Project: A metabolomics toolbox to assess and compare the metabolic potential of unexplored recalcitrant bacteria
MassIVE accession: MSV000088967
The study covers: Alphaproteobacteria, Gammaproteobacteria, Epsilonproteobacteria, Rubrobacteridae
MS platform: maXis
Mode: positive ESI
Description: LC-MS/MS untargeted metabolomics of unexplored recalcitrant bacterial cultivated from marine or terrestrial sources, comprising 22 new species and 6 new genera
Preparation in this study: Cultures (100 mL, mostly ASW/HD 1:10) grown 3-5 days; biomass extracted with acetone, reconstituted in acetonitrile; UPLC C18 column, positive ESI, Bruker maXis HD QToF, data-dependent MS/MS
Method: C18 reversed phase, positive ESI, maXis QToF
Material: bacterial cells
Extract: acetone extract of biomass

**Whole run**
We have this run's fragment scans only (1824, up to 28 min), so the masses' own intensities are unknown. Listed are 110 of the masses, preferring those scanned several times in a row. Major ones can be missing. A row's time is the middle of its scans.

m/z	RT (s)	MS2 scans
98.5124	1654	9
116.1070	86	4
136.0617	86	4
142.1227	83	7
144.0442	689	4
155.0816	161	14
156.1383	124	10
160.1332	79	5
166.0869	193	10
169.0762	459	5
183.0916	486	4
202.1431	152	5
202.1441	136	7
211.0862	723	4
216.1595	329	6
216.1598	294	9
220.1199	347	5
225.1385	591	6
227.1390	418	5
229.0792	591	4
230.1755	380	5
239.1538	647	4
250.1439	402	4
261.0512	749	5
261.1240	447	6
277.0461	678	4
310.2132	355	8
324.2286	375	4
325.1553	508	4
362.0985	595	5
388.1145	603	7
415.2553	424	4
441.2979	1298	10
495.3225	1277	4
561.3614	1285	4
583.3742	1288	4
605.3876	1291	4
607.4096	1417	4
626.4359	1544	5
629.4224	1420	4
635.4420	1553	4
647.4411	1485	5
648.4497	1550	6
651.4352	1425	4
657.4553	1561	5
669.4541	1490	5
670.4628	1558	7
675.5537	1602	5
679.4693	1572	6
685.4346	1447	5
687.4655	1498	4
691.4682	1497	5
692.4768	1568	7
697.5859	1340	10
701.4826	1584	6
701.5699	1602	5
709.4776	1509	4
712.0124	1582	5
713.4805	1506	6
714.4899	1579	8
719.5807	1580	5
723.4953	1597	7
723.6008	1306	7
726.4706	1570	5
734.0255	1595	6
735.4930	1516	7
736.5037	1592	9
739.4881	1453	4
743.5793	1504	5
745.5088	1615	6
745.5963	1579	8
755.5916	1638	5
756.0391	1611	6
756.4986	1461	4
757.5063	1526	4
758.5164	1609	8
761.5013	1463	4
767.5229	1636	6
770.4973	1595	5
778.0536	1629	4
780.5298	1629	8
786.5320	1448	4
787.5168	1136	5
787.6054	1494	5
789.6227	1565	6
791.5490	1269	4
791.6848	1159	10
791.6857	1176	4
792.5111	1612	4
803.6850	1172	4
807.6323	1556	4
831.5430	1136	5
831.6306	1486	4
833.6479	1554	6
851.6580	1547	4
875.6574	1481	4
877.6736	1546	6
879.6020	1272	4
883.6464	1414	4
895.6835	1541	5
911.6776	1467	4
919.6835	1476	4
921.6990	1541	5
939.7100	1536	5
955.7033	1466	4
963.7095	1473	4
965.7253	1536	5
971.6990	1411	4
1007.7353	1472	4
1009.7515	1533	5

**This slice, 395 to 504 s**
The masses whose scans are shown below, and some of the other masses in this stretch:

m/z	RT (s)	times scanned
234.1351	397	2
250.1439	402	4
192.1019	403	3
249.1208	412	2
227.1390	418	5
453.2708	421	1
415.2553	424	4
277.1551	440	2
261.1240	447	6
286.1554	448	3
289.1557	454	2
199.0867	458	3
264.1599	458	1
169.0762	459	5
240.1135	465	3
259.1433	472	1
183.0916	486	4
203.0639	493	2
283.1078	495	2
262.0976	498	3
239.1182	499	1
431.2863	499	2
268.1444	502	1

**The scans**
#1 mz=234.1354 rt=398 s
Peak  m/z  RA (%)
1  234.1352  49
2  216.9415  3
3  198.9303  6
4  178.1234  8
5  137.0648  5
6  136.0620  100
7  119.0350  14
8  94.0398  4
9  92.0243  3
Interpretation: C11H16N5O+; most likely C11H15N5O as [M+H]+. No structure assigned. Class: Imidazopyrimidines.
Annotated peaks:
- m/z 94.0398 C4H4N3+
- m/z 119.0350 C5H3N4+
- m/z 136.0620 C5H6N5+
- m/z 234.1352 precursor
Candidates for C11H15N5O [M+H]+, with the chance of each:
- 0.04 9-(5-ethyloxolan-2-yl)purin-6-amine, CCC1CCC(n2cnc3c(N)ncnc32)O1
- 0.04 9-[(2R,4S,5R)-4,5-dimethyloxolan-2-yl]purin-6-amine, CC1CC(n2cnc3c(N)ncnc32)OC1C
- 0.03 9-[(5R)-3,5-dimethyloxolan-2-yl]purin-6-amine, CC1CC(C)C(n2cnc3c(N)ncnc32)O1
- 0.89 none of these

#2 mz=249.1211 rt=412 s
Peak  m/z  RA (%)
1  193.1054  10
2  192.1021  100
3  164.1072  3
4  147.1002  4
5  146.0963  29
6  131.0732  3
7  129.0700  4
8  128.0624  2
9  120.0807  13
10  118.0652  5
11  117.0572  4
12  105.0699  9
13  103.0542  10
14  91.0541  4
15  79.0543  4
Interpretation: C11H18N2NaO3+; most likely C11H18N2O3 as [M+Na]+. No structure assigned. Class: Carboxylic acids and derivatives. This ion alone may not settle the call.
Annotated peaks:
- m/z 91.0541 C7H7+
- m/z 103.0542 C8H7+
- m/z 105.0699 C8H9+
- m/z 118.0652 C8H8N+
- m/z 120.0807 C8H10N+
- m/z 129.0700 C10H9+
- m/z 146.0963 C10H12N+
- m/z 192.1021 C11H14NO2+

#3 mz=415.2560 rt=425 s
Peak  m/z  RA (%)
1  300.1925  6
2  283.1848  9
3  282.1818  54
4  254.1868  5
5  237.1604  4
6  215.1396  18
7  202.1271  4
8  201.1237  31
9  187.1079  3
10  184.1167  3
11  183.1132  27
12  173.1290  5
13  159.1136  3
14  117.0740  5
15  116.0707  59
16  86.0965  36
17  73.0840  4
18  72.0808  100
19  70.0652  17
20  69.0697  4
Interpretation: C19H35N4O6+; most likely C19H34N4O6 as [M+H]+. No structure assigned. Class: Polypeptides.
Annotated peaks:
- m/z 69.0697 C5H9+
- m/z 70.0652 C4H8N+
- m/z 72.0808 C4H10N+
- m/z 86.0965 C5H12N+
- m/z 116.0707 C5H10NO2+
- m/z 173.1290 C8H17N2O2+
- m/z 183.1132 C9H15N2O2+
- m/z 201.1237 C9H17N2O3+
- m/z 215.1396 C10H19N2O3+
- m/z 254.1868 C13H24N3O2+
- m/z 282.1818 C14H24N3O3+
- m/z 300.1925 C14H26N3O4+
Candidates for C19H34N4O6 [M+H]+, with the chance of each:
- 0.16 CCC(C)C(N)C(=O)NC(CO)C(=O)NC(C(=O)N1CCCC1C(=O)O)C(C)C (in silico)
- 0.84 none of these

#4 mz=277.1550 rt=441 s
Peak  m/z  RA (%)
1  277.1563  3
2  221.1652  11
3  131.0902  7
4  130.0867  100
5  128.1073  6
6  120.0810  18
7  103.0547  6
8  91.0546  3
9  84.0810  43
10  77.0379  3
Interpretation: C15H21N2O3+; most likely C15H20N2O3 as [M+H]+. No structure assigned. Class: Carboxylic acids and derivatives.
Annotated peaks:
- m/z 84.0810 C5H10N+
- m/z 103.0547 C8H7+
- m/z 120.0810 C8H10N+
- m/z 128.1073 C7H14NO+
- m/z 130.0867 C6H12NO2+
- m/z 221.1652 C13H21N2O+
- m/z 277.1563 precursor
Candidates for C15H20N2O3 [M+H]+, with the chance of each:
- 0.06 NC(Cc1ccccc1)C(=O)N1CCCCC1C(=O)O
- 0.05 CC1(C(=O)O)CCCN1C(=O)C(N)Cc1ccccc1
- 0.04 CC(C(=O)O)N1C(=O)C(Cc2ccccc2)NC1(C)C
- 0.85 none of these

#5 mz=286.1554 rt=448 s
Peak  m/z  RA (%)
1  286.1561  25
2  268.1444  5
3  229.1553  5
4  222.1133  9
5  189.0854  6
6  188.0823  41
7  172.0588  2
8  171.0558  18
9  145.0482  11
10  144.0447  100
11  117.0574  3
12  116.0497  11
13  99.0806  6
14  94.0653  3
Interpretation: Best ion formula, uncertain: C16H20N3O2+.
Annotated peaks:
- m/z 99.0806 C6H11O+
- m/z 116.0497 C8H6N+
- m/z 144.0447 C9H6NO+
- m/z 171.0558 C10H7N2O+
- m/z 188.0823 C10H10N3O+
- m/z 268.1444 C16H18N3O+
- m/z 286.1561 precursor

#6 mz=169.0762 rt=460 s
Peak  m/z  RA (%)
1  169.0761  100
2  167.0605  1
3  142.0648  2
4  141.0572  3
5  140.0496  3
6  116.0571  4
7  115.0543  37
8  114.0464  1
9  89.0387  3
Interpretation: Neutral formula C11H8N2 ([M+H]+); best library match Norharman, SMILES c1ccc2c(c1)[nH]c1cnccc12. Class: Indoles and derivatives.
Annotated peaks:
- m/z 89.0387 C7H5+
- m/z 115.0543 C9H7+
- m/z 140.0496 C10H6N+
- m/z 142.0648 C10H8N+
- m/z 169.0761 precursor

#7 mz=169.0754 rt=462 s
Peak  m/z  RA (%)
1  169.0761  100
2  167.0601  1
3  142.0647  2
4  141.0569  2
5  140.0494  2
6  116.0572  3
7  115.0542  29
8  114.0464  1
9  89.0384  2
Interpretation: Neutral formula C11H8N2 ([M+H]+); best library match Norharman, SMILES c1ccc2c(c1)[nH]c1cnccc12. Compound class: Organoheterocyclic compounds > Indoles and derivatives.
Annotated peaks:
- m/z 115.0542 C9H7+
- m/z 140.0494 C10H6N+
- m/z 142.0647 C10H8N+
- m/z 169.0761 precursor

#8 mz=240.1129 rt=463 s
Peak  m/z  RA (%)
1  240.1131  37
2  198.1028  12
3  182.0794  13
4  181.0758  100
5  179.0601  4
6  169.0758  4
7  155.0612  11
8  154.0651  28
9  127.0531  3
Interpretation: C14H14N3O+; most likely C14H13N3O as [M+H]+. No structure assigned.
Annotated peaks:
- m/z 154.0651 C11H8N+
- m/z 155.0612 C10H7N2+
- m/z 181.0758 C12H9N2+
- m/z 198.1028 C12H12N3+
- m/z 240.1131 precursor
Candidates for C14H13N3O [M+H]+, with the chance of each:
- 0.17 CC(=O)NCc1nccc2c1[nH]c1ccccc12 (in silico)
- 0.04 N-[3-(5-cyano-1H-indol-3-yl)prop-2-enyl]acetamide, CC(=O)NCC=Cc1c[nH]c2ccc(C#N)cc12
- 0.79 none of these

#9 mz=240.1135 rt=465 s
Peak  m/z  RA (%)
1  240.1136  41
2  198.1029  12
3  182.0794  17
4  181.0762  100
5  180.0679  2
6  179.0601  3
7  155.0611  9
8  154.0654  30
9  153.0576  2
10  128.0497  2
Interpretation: C14H14N3O+; most likely C14H13N3O as [M+H]+. No structure assigned.
Annotated peaks:
- m/z 154.0654 C11H8N+
- m/z 155.0611 C10H7N2+
- m/z 181.0762 C12H9N2+
- m/z 198.1029 C12H12N3+
- m/z 240.1136 precursor
Candidates for C14H13N3O [M+H]+, with the chance of each:
- 0.17 CC(=O)NCc1nccc2c1[nH]c1ccccc12 (in silico)
- 0.04 N-[3-(5-cyano-1H-indol-3-yl)prop-2-enyl]acetamide, CC(=O)NCC=Cc1c[nH]c2ccc(C#N)cc12
- 0.79 none of these

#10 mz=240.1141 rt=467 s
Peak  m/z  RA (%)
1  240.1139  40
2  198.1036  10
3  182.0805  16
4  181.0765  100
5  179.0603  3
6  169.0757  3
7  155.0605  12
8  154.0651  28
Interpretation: C14H14N3O+; most likely C14H13N3O as [M+H]+. No structure assigned.
Annotated peaks:
- m/z 154.0651 C11H8N+
- m/z 155.0605 C10H7N2+
- m/z 181.0765 C12H9N2+
- m/z 240.1139 precursor
Candidates for C14H13N3O [M+H]+, with the chance of each:
- 0.17 CC(=O)NCc1nccc2c1[nH]c1ccccc12 (in silico)
- 0.04 N-[3-(5-cyano-1H-indol-3-yl)prop-2-enyl]acetamide, CC(=O)NCC=Cc1c[nH]c2ccc(C#N)cc12
- 0.79 none of these

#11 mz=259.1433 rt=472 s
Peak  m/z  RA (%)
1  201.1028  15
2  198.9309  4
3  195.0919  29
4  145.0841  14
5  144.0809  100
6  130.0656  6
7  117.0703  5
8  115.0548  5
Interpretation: C15H19N2O2+; most likely C15H18N2O2 as [M+H]+. No structure assigned. Class: Indoles and derivatives.
Annotated peaks:
- m/z 115.0548 C9H7+
- m/z 117.0703 C9H9+
- m/z 130.0656 C9H8N+
- m/z 144.0809 C10H10N+
- m/z 195.0919 C13H11N2+
- m/z 201.1028 C12H13N2O+

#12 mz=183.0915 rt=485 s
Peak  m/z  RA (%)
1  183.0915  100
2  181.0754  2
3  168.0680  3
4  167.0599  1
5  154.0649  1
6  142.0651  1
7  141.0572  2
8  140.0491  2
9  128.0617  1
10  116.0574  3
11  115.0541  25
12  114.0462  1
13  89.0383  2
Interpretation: Neutral formula C12H10N2 ([M+H]+); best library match Harman, SMILES Cc1nccc2c1[nH]c1ccccc12. A positional isomer or stereoisomer could give the same spectrum. Belongs to Alkaloids and derivatives > Harmala alkaloids.
Annotated peaks:
- m/z 89.0383 C7H5+
- m/z 115.0541 C9H7+
- m/z 140.0491 C10H6N+
- m/z 142.0651 C10H8N+
- m/z 154.0649 C11H8N+
- m/z 167.0599 C11H7N2+
- m/z 168.0680 C11H8N2+•
- m/z 183.0915 precursor

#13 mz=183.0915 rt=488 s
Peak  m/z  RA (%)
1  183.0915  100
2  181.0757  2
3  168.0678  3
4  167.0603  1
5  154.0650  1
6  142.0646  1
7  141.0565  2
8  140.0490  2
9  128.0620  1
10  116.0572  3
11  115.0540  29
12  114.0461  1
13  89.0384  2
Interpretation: C12H10N2, seen as [M+H]+. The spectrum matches Harman, c1ccc2[nH]c3c(C)nccc3c2c1 (MSI level 2). Class: Harmala alkaloids.
Annotated peaks:
- m/z 89.0384 C7H5+
- m/z 115.0540 C9H7+
- m/z 140.0490 C10H6N+
- m/z 142.0646 C10H8N+
- m/z 154.0650 C11H8N+
- m/z 167.0603 C11H7N2+
- m/z 168.0678 C11H8N2+•
- m/z 183.0915 precursor

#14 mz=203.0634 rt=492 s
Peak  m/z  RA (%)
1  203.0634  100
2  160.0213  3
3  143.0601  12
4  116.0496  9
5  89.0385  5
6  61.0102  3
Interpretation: C11H11N2S+; most likely C11H10N2S as [M+H]+. No structure assigned. Class: Indoles and derivatives.
Annotated peaks:
- m/z 61.0102 C2H5S+
- m/z 89.0385 C7H5+
- m/z 116.0496 C8H6N+
- m/z 143.0601 C9H7N2+
- m/z 160.0213 C9H6NS+
- m/z 203.0634 precursor
Candidates for C11H10N2S [M+H]+, with the chance of each:
- 0.13 2-(1H-indol-3-yl)-4,5-dihydro-1,3-thiazole, c1ccc2c(C3=NCCS3)c[nH]c2c1 (in silico)
- 0.05 2-(1H-indol-2-yl)-4,5-dihydro-1,3-thiazole, c1ccc2[nH]c(C3=NCCS3)cc2c1
- 0.82 none of these

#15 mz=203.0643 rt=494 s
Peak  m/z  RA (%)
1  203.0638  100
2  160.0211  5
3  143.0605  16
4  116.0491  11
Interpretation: C11H11N2S+; most likely C11H10N2S as [M+H]+. No structure assigned.
Annotated peaks:
- m/z 116.0491 C8H6N+
- m/z 143.0605 C9H7N2+
- m/z 160.0211 C9H6NS+
- m/z 203.0638 precursor
Candidates for C11H10N2S [M+H]+, with the chance of each:
- 0.07 2-(1H-indol-6-yl)-4,5-dihydro-1,3-thiazole, c1cc2ccc(C3=NCCS3)cc2[nH]1
- 0.06 2-(1H-indol-5-yl)-4,5-dihydro-1,3-thiazole, c1cc2cc(C3=NCCS3)ccc2[nH]1
- 0.06 2-(1H-indol-3-yl)-4,5-dihydro-1,3-thiazole, c1ccc2c(C3=NCCS3)c[nH]c2c1 (in silico)
- 0.81 none of these

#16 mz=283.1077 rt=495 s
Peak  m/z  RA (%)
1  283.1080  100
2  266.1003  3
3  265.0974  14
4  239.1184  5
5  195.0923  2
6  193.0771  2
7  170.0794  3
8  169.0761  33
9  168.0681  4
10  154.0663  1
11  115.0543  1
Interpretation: C16H15N2O3+; most likely C16H14N2O3 as [M+H]+. No structure assigned.
Annotated peaks:
- m/z 115.0543 C9H7+
- m/z 168.0681 C11H8N2+•
- m/z 169.0761 C11H9N2+
- m/z 193.0771 C13H9N2+
- m/z 195.0923 C13H11N2+
- m/z 239.1184 C15H15N2O+
- m/z 265.0974 C16H13N2O2+
- m/z 283.1080 precursor

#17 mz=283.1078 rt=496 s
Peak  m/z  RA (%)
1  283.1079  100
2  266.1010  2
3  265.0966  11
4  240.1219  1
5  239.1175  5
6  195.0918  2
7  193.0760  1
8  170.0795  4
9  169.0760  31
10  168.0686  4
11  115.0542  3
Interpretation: C16H15N2O3+; most likely C16H14N2O3 as [M+H]+. No structure assigned.
Annotated peaks:
- m/z 115.0542 C9H7+
- m/z 168.0686 C11H8N2+•
- m/z 169.0760 C11H9N2+
- m/z 195.0918 C13H11N2+
- m/z 239.1175 C15H15N2O+
- m/z 265.0966 C16H13N2O2+
- m/z 283.1079 precursor

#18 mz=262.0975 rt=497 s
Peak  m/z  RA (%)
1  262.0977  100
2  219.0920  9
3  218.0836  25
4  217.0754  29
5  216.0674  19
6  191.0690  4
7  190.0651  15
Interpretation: C16H12N3O+; most likely C16H11N3O as [M+H]+. No structure assigned.
Annotated peaks:
- m/z 190.0651 C14H8N+
- m/z 216.0674 C15H8N2+•
- m/z 217.0754 C15H9N2+
- m/z 218.0836 C15H10N2+•
- m/z 219.0920 C15H11N2+
- m/z 262.0977 precursor
Candidates for C16H11N3O [M+H]+, with the chance of each:
- 0.25 10H-indolo[3,2-b]quinoline-11-carboxamide, NC(=O)c1c2ccccc2nc2c1[nH]c1ccccc12
- 0.75 none of these

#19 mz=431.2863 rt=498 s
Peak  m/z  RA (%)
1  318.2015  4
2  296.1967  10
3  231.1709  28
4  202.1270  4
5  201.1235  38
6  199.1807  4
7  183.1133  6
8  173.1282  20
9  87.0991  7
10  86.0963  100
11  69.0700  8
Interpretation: C20H39N4O6+; most likely C20H38N4O6 as [M+H]+. No structure assigned.
Annotated peaks:
- m/z 69.0700 C5H9+
- m/z 86.0963 C5H12N+
- m/z 173.1282 C8H17N2O2+
- m/z 183.1133 C9H15N2O2+
- m/z 201.1235 C9H17N2O3+
- m/z 231.1709 C11H23N2O3+
- m/z 296.1967 C15H26N3O3+
- m/z 318.2015 C14H28N3O5+

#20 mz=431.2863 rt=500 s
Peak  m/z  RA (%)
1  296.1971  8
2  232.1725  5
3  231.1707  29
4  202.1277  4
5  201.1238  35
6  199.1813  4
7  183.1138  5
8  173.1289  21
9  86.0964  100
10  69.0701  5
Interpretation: C20H39N4O6+; most likely C20H38N4O6 as [M+H]+. No structure assigned.
Annotated peaks:
- m/z 69.0701 C5H9+
- m/z 86.0964 C5H12N+
- m/z 173.1289 C8H17N2O2+
- m/z 183.1138 C9H15N2O2+
- m/z 199.1813 C11H23N2O+
- m/z 201.1238 C9H17N2O3+
- m/z 231.1707 C11H23N2O3+
- m/z 296.1971 C15H26N3O3+

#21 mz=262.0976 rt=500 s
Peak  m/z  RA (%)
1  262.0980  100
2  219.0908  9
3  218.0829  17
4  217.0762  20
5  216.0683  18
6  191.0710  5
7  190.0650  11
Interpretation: C16H12N3O+; most likely C16H11N3O as [M+H]+. No structure assigned.
Annotated peaks:
- m/z 190.0650 C14H8N+
- m/z 216.0683 C15H8N2+•
- m/z 217.0762 C15H9N2+
- m/z 218.0829 C15H10N2+•
- m/z 219.0908 C15H11N2+
- m/z 262.0980 precursor
Candidates for C16H11N3O [M+H]+, with the chance of each:
- 0.25 10H-indolo[3,2-b]quinoline-11-carboxamide, NC(=O)c1c2ccccc2nc2c1[nH]c1ccccc12
- 0.75 none of these

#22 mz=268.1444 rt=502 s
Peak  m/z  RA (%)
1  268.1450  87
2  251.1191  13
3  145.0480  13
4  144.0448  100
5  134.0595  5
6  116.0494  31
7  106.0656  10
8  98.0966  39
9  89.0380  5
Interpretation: C16H18N3O+; most likely C16H17N3O as [M+H]+. No structure assigned. Class: Indoles and derivatives.
Annotated peaks:
- m/z 89.0380 C7H5+
- m/z 98.0966 C6H12N+
- m/z 106.0656 C7H8N+
- m/z 116.0494 C8H6N+
- m/z 134.0595 C8H8NO+
- m/z 144.0448 C9H6NO+
- m/z 251.1191 C16H15N2O+
- m/z 268.1450 precursor
Candidates for C16H17N3O [M+H]+, with the chance of each:
- 0.19 N#CC1(NC(=O)c2c[nH]c3ccccc23)CCCCC1 (in silico)
- 0.06 N-(1-cyanocyclohexyl)-1H-indole-2-carboxamide, N#CC1(NC(=O)c2cc3ccccc3[nH]2)CCCCC1
- 0.75 none of these

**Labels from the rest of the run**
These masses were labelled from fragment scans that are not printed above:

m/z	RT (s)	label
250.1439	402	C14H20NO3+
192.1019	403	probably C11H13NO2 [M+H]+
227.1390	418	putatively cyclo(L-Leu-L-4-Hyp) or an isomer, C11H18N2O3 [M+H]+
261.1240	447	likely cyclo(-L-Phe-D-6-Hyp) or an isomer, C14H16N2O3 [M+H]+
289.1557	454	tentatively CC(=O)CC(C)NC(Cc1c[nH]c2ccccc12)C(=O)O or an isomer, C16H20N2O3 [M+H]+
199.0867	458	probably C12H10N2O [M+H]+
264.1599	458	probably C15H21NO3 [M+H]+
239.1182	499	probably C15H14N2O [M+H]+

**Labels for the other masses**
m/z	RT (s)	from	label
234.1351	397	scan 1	probably C11H15N5O [M+H]+
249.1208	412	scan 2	probably C11H18N2O3 [M+Na]+
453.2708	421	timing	probably [2M+H]+ of the molecule that gives 227.1390 (putatively cyclo(L-Leu-L-4-Hyp) or an isomer)
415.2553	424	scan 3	probably C19H34N4O6 [M+H]+
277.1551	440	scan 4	probably C15H20N2O3 [M+H]+
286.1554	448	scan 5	tentatively C16H20N3O2+
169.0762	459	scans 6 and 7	putatively Norharman, C11H8N2 [M+H]+
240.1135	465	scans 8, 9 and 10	probably C14H13N3O [M+H]+
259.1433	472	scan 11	probably C15H18N2O2 [M+H]+
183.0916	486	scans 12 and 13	putatively Harman, C12H10N2 [M+H]+
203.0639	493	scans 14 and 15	probably C11H10N2S [M+H]+
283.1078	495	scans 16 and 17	probably C16H14N2O3 [M+H]+
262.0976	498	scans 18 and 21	probably C16H11N3O [M+H]+
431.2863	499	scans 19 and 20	probably C20H38N4O6 [M+H]+
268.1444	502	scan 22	probably C16H17N3O [M+H]+

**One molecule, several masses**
- At 418 s, 2 masses probably come from one molecule, putatively cyclo(L-Leu-L-4-Hyp) or an isomer (C11H18N2O3): 227.1390 [M+H]+ and 453.2708 [2M+H]+.